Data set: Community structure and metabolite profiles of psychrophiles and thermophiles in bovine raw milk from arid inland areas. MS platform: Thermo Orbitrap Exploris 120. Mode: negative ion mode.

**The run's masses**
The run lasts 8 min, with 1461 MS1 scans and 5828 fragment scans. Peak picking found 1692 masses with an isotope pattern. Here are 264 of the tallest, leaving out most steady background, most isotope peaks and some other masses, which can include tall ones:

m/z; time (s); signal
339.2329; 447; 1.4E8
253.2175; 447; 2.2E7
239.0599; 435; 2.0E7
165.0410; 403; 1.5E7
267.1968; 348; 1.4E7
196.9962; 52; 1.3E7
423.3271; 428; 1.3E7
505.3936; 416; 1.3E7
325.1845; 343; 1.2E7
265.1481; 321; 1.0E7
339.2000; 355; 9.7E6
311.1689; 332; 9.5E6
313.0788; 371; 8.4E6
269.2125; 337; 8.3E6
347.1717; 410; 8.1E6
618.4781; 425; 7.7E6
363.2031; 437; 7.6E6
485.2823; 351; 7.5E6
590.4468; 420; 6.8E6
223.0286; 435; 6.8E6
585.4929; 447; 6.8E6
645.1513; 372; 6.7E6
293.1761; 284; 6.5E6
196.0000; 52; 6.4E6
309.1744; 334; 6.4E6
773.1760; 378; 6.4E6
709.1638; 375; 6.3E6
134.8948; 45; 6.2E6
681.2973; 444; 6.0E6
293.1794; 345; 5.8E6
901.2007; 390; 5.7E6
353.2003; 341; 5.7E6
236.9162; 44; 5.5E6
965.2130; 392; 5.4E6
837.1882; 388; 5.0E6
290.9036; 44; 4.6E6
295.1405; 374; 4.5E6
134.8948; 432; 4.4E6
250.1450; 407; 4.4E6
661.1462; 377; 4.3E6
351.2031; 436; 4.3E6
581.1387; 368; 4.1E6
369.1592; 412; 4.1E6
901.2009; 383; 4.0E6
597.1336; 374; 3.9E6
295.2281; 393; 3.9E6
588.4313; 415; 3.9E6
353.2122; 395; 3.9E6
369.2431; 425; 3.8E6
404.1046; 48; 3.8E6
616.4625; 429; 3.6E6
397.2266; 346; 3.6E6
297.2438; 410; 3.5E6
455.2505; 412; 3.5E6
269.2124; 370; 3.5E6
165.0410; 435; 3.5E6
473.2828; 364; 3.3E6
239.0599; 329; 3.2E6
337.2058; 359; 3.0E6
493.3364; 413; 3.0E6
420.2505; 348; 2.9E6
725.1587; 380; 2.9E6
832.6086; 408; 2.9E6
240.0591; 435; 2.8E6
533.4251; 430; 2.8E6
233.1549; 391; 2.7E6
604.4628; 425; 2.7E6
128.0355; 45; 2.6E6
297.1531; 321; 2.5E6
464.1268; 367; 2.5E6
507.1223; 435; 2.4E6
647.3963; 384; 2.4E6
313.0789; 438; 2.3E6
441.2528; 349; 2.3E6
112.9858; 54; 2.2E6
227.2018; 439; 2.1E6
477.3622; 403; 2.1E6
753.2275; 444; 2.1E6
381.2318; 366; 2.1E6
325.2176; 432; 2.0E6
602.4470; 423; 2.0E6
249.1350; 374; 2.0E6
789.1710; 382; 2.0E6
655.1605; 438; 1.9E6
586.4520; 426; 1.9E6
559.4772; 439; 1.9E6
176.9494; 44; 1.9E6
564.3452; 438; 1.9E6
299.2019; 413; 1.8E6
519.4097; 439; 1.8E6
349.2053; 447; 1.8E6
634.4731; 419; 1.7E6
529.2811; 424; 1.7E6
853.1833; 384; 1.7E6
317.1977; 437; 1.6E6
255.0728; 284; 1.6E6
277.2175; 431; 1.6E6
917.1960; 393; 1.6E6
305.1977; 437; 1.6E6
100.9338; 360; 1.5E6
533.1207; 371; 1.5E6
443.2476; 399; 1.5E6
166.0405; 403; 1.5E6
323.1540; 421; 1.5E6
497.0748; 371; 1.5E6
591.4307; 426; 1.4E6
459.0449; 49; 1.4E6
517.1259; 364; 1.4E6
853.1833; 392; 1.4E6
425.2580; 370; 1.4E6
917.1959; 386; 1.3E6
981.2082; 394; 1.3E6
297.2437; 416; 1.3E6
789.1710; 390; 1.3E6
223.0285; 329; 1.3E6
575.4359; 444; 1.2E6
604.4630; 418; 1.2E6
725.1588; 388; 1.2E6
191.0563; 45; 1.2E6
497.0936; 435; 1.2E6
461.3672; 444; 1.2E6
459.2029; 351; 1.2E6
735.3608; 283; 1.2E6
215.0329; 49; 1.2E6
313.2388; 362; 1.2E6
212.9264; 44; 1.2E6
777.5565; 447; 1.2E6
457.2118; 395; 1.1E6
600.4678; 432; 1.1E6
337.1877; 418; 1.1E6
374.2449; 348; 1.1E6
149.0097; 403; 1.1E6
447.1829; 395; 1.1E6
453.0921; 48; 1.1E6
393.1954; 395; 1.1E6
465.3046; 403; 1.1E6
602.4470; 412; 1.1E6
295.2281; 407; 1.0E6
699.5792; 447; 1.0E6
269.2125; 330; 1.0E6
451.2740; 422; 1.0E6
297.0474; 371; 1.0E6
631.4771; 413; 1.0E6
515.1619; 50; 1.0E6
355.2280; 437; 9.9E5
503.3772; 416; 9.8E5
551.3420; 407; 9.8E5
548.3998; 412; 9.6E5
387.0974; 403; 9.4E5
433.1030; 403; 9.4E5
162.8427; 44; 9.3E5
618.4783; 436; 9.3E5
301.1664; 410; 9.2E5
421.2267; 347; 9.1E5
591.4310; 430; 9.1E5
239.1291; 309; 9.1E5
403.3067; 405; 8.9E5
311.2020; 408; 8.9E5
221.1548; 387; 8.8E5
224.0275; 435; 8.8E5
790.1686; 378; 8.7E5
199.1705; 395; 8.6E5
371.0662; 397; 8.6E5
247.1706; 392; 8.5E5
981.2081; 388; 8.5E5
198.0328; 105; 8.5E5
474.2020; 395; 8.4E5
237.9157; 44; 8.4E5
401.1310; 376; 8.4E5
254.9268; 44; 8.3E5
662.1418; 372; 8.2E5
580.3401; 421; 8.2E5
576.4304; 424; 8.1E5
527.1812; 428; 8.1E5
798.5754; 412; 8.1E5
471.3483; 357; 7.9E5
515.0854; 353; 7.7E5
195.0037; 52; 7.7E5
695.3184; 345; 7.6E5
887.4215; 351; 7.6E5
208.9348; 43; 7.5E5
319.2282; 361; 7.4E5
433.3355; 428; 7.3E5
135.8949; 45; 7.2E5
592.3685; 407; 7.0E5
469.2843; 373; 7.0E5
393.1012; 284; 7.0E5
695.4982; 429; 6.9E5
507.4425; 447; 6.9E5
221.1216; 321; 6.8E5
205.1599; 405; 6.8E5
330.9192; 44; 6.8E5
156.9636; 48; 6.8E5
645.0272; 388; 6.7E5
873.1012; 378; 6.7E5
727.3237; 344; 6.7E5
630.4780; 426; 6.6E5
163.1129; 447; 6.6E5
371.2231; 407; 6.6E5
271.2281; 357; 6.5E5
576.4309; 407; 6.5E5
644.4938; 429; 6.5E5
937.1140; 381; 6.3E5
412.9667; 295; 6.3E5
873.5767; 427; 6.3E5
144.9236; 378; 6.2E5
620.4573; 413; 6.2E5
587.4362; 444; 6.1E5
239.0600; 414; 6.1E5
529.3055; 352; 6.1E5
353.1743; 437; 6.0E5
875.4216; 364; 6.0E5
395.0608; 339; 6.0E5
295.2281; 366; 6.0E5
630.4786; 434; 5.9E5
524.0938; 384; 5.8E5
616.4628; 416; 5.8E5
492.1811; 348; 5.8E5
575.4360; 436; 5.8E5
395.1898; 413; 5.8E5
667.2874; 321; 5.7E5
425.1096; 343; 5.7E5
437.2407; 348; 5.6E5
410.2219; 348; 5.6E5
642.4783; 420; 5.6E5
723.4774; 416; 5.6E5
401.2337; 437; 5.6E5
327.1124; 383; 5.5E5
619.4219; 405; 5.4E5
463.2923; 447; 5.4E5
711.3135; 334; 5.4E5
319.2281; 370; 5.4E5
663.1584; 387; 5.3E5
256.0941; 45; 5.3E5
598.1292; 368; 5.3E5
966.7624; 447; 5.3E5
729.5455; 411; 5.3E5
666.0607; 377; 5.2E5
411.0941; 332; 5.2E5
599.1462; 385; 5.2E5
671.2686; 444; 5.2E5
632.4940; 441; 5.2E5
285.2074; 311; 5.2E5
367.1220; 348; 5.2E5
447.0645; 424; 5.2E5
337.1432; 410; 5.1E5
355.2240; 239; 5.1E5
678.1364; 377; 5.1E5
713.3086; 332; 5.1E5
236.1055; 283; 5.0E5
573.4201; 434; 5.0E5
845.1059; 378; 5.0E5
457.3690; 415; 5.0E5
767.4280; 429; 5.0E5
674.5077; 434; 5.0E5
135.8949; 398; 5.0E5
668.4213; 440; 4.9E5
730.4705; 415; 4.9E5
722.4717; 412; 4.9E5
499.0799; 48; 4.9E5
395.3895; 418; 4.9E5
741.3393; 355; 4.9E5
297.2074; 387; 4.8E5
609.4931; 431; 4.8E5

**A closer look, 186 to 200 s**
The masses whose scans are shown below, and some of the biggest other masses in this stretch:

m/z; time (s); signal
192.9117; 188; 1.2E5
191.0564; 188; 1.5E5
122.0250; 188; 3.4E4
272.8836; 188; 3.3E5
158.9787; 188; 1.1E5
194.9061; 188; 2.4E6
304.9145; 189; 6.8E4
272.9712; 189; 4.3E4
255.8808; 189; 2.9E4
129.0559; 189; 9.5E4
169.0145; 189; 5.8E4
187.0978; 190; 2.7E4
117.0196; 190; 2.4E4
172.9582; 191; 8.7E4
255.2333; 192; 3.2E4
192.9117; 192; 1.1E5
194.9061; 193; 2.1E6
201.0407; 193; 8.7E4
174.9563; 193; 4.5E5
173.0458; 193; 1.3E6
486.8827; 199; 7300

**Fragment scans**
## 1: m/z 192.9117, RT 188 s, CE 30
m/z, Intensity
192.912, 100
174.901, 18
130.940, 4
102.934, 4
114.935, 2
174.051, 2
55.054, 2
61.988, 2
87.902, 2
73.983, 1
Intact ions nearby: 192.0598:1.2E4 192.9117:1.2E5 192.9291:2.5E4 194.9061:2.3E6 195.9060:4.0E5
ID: Reads as inorganic or metal-containing ion. (p = 0.80)

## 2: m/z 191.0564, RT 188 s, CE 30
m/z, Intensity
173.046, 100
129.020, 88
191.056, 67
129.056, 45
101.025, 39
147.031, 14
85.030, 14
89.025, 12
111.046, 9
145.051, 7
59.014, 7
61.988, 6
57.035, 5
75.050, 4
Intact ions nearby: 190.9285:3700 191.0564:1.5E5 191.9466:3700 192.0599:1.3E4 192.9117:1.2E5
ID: Ion formula C7H11O6-; adduct and structure open. (p = 1.00).
Annotated peaks:
- 57.035 = C3H5O-
- 59.014 = C2H3O2-
- 85.030 = C4H5O2-
- 89.025 = C3H5O3-
- 101.025 = C4H5O3-
- 111.046 = C6H7O2-
- 129.020 = C5H5O4-
- 129.056 = C6H9O3-
- 145.051 = C6H9O4-
- 147.031 = C5H7O5-
- 173.046 = C7H9O5-
- 191.056 = C7H11O6- (precursor)

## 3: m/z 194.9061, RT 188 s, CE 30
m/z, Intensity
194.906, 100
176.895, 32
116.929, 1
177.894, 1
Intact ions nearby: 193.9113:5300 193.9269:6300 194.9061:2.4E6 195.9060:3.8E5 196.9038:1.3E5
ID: Reads as inorganic or metal-containing ion. (p = 0.80)

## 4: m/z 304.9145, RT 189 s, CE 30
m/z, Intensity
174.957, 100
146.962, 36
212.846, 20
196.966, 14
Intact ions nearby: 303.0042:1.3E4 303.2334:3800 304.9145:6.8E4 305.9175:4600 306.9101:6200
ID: Reads as inorganic or metal-containing ion. (p = 0.65)

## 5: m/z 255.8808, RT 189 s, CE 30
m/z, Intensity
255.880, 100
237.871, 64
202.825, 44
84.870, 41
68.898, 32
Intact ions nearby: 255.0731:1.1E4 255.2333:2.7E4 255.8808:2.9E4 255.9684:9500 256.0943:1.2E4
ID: Reads as inorganic or metal-containing ion. (p = 0.65) The spectrum may be mixed.

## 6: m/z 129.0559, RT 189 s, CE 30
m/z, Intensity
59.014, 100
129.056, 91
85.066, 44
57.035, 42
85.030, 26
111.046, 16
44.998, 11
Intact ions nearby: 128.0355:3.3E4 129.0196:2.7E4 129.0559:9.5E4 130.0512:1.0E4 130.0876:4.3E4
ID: Ion formula C6H9O3-; adduct and structure open. (p = 1.00).
Annotated peaks:
- 44.998 = CHO2-
- 57.035 = C3H5O-
- 59.014 = C2H3O2-
- 85.030 = C4H5O2-
- 85.066 = C5H9O-
- 111.046 = C6H7O2-
- 129.056 = C6H9O3- (precursor)

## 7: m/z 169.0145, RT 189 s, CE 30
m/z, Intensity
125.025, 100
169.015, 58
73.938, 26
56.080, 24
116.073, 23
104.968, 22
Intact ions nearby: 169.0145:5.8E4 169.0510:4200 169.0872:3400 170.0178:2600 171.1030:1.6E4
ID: Ion formula C7H5O5-; adduct and structure open. (p = 1.00).
Annotated peaks:
- 125.025 = C6H5O3-
- 169.015 = C7H5O5- (precursor)

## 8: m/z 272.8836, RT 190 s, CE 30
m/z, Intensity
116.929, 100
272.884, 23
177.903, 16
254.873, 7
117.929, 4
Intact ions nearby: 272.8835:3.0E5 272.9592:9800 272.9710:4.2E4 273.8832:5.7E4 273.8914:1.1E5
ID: Reads as inorganic or metal-containing ion. (p = 0.80)

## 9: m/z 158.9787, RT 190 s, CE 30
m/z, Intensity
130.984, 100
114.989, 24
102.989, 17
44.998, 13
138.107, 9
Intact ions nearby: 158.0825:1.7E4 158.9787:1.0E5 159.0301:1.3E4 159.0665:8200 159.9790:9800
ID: Likely magnesium adduct ion: MgC3H3O6-. (p = 0.86)

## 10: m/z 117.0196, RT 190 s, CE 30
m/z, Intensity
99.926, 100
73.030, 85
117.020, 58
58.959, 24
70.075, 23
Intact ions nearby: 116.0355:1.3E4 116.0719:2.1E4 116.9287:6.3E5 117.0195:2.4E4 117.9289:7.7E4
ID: C4H5O4-; most likely C4H6O4 as [M-H]-. No structure assigned. The spectrum may be mixed.

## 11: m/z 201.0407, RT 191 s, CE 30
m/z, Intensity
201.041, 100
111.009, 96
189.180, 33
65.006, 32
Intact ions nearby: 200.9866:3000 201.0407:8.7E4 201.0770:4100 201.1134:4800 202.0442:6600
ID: Ion formula C8H9O6-; adduct and structure open. (p = 0.97).
Candidates for C8H10O6 [M-H]-, with the chance of each:
- 20% 2-(1,2-dihydroxypropyl)-1,3-dioxepine-4,7-dione, CC(O)C(O)C1OC(=O)C=CC(=O)O1
- 10% 4,5-dimethoxy-5-oxo-3-(oxomethylidene)pentanoic acid, COC(=O)C(OC)C(=C=O)CC(=O)O
- 5% 4-ethoxy-2,3-dihydroperoxyphenol, CCOc1ccc(O)c(OO)c1OO
- 3% 2-(2-ethoxycarbonyl-4-oxooxetan-3-yl)acetic acid, CCOC(=O)C1OC(=O)C1CC(=O)O
- 62% none of these
Annotated peaks:
- 111.009 = C5H3O3-
- 201.041 = C8H9O6- (precursor)

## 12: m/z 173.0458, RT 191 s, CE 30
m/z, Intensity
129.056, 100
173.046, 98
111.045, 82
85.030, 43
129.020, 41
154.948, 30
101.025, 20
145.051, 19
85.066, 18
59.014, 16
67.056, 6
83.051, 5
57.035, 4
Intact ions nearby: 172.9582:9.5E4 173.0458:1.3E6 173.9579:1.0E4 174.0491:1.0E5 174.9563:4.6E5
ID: Ion formula C7H9O5-; adduct and structure open. (p = 1.00).
Annotated peaks:
- 57.035 = C3H5O-
- 59.014 = C2H3O2-
- 67.056 = C5H7-
- 83.051 = C5H7O-
- 85.030 = C4H5O2-
- 85.066 = C5H9O-
- 101.025 = C4H5O3-
- 111.045 = C6H7O2-
- 129.020 = C5H5O4-
- 129.056 = C6H9O3-
- 145.051 = C6H9O4-
- 173.046 = C7H9O5- (precursor)

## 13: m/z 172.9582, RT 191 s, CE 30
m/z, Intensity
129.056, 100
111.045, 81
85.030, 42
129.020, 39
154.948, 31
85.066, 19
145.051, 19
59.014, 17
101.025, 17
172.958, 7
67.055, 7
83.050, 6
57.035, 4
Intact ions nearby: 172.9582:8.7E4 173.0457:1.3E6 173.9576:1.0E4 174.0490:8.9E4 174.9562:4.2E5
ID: Mass differences fit H2O to 154.948. No formula scored well. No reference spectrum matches. The spectrum may be mixed.

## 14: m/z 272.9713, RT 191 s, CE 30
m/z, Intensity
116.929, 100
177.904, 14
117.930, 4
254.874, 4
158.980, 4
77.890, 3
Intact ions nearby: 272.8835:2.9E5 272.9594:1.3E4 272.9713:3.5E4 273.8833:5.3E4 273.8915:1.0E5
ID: Reads as inorganic or metal-containing ion. (p = 0.80) The spectrum may be mixed.

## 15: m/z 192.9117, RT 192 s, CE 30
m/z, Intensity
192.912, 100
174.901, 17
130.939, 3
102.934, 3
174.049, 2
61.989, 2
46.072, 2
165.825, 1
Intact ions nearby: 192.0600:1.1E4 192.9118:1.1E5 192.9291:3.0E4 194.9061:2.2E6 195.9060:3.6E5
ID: Reads as inorganic or metal-containing ion. (p = 0.80)

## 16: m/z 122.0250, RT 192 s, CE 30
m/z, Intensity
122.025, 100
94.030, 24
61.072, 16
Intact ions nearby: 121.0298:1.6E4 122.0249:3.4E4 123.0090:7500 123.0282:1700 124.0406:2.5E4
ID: C6H4NO2-; most likely C6H5NO2 as [M-H]-. No structure assigned. This scan alone may not settle the call. (p = 0.85).
Candidates for C6H5NO2 [M-H]-, with the chance of each:
- 14% 5-iminocyclohex-3-ene-1,2-dione, N=C1C=CC(=O)C(=O)C1
- 4% 5-hydroxypyridine-2-carbaldehyde, O=Cc1ccc(O)cn1
- 82% none of these
Annotated peaks:
- 94.030 = C5H4NO-
- 122.025 = C6H4NO2- (precursor)

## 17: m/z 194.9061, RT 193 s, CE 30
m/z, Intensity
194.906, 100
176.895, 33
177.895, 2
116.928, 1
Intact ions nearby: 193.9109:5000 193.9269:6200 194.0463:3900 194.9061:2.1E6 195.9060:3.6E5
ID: Reads as inorganic or metal-containing ion. (p = 0.80)

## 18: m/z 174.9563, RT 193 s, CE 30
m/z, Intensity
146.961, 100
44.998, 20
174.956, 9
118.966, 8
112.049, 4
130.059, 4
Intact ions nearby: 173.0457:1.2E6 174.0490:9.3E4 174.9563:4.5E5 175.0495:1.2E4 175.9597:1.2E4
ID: Reads as inorganic or metal-containing ion. This scan alone may not settle the call. (p = 0.78)

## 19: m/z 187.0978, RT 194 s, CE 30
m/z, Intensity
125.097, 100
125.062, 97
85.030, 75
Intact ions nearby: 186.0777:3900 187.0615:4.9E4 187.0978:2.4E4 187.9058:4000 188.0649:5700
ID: Ion formula C9H15O4-; adduct and structure open. (p = 1.00).
Annotated peaks:
- 85.030 = C4H5O2-
- 125.062 = C7H9O2-
- 125.097 = C8H13O-

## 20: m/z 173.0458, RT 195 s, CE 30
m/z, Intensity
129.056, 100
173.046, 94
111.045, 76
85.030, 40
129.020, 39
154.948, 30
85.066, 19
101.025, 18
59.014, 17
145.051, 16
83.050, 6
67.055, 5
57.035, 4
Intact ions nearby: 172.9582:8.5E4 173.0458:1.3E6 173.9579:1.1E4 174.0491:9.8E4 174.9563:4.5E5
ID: Ion formula C7H9O5-; adduct and structure open. (p = 1.00).
Annotated peaks:
- 59.014 = C2H3O2-
- 67.055 = C5H7-
- 83.050 = C5H7O-
- 85.030 = C4H5O2-
- 85.066 = C5H9O-
- 101.025 = C4H5O3-
- 111.045 = C6H7O2-
- 129.020 = C5H5O4-
- 129.056 = C6H9O3-
- 145.051 = C6H9O4-
- 173.046 = C7H9O5- (precursor)

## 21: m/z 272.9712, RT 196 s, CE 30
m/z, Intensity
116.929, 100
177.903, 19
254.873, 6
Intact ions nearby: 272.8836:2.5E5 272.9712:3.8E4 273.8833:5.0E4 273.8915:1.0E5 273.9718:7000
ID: Reads as inorganic or metal-containing ion. (p = 0.80) The spectrum may be mixed.

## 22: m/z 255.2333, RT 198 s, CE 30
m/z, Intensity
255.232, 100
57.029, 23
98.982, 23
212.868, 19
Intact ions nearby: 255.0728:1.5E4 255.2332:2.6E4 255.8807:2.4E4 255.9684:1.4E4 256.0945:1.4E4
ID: Best ion formula, uncertain: C16H31O2-. The spectrum may be mixed.

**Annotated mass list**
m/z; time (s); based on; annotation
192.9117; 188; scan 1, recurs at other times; probably an inorganic or metal-containing ion (perhaps background, or a peak's tail)
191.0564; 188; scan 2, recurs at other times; C7H11O6- (perhaps background, or a peak's tail)
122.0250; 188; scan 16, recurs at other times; probably C6H5NO2 [M-H]- (perhaps background, or a peak's tail)
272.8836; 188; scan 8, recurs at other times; probably an inorganic or metal-containing ion (perhaps background, or a peak's tail)
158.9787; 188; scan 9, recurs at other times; probably a magnesium adduct ion (perhaps background, or a peak's tail)
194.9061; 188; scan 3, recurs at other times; probably an inorganic or metal-containing ion (perhaps background, or a peak's tail)
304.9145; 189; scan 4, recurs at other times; probably an inorganic or metal-containing ion (perhaps background, or a peak's tail)
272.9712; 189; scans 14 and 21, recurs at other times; probably an inorganic or metal-containing ion (perhaps background, or a peak's tail)
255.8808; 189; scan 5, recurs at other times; probably an inorganic or metal-containing ion (perhaps background, or a peak's tail)
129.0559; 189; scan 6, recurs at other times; C6H9O3- (perhaps background, or a peak's tail)
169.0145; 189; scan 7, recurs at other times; C7H5O5- (perhaps background, or a peak's tail)
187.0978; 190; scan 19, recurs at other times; C9H15O4- (perhaps background, or a peak's tail)
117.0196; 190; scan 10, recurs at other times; probably C4H6O4 [M-H]- (the spectrum may be mixed) (perhaps background, or a peak's tail)
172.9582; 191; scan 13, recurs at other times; unknown (perhaps background, or a peak's tail)
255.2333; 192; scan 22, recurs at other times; tentatively C16H31O2- (the spectrum may be mixed) (perhaps background, or a peak's tail)
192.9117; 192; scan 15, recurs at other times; probably an inorganic or metal-containing ion (perhaps background, or a peak's tail)
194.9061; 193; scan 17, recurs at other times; probably an inorganic or metal-containing ion (perhaps background, or a peak's tail)
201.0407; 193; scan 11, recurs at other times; C8H9O6- (perhaps background, or a peak's tail)
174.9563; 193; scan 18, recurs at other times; probably an inorganic or metal-containing ion (perhaps background, or a peak's tail)
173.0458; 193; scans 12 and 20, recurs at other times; C7H9O5- (perhaps background, or a peak's tail)
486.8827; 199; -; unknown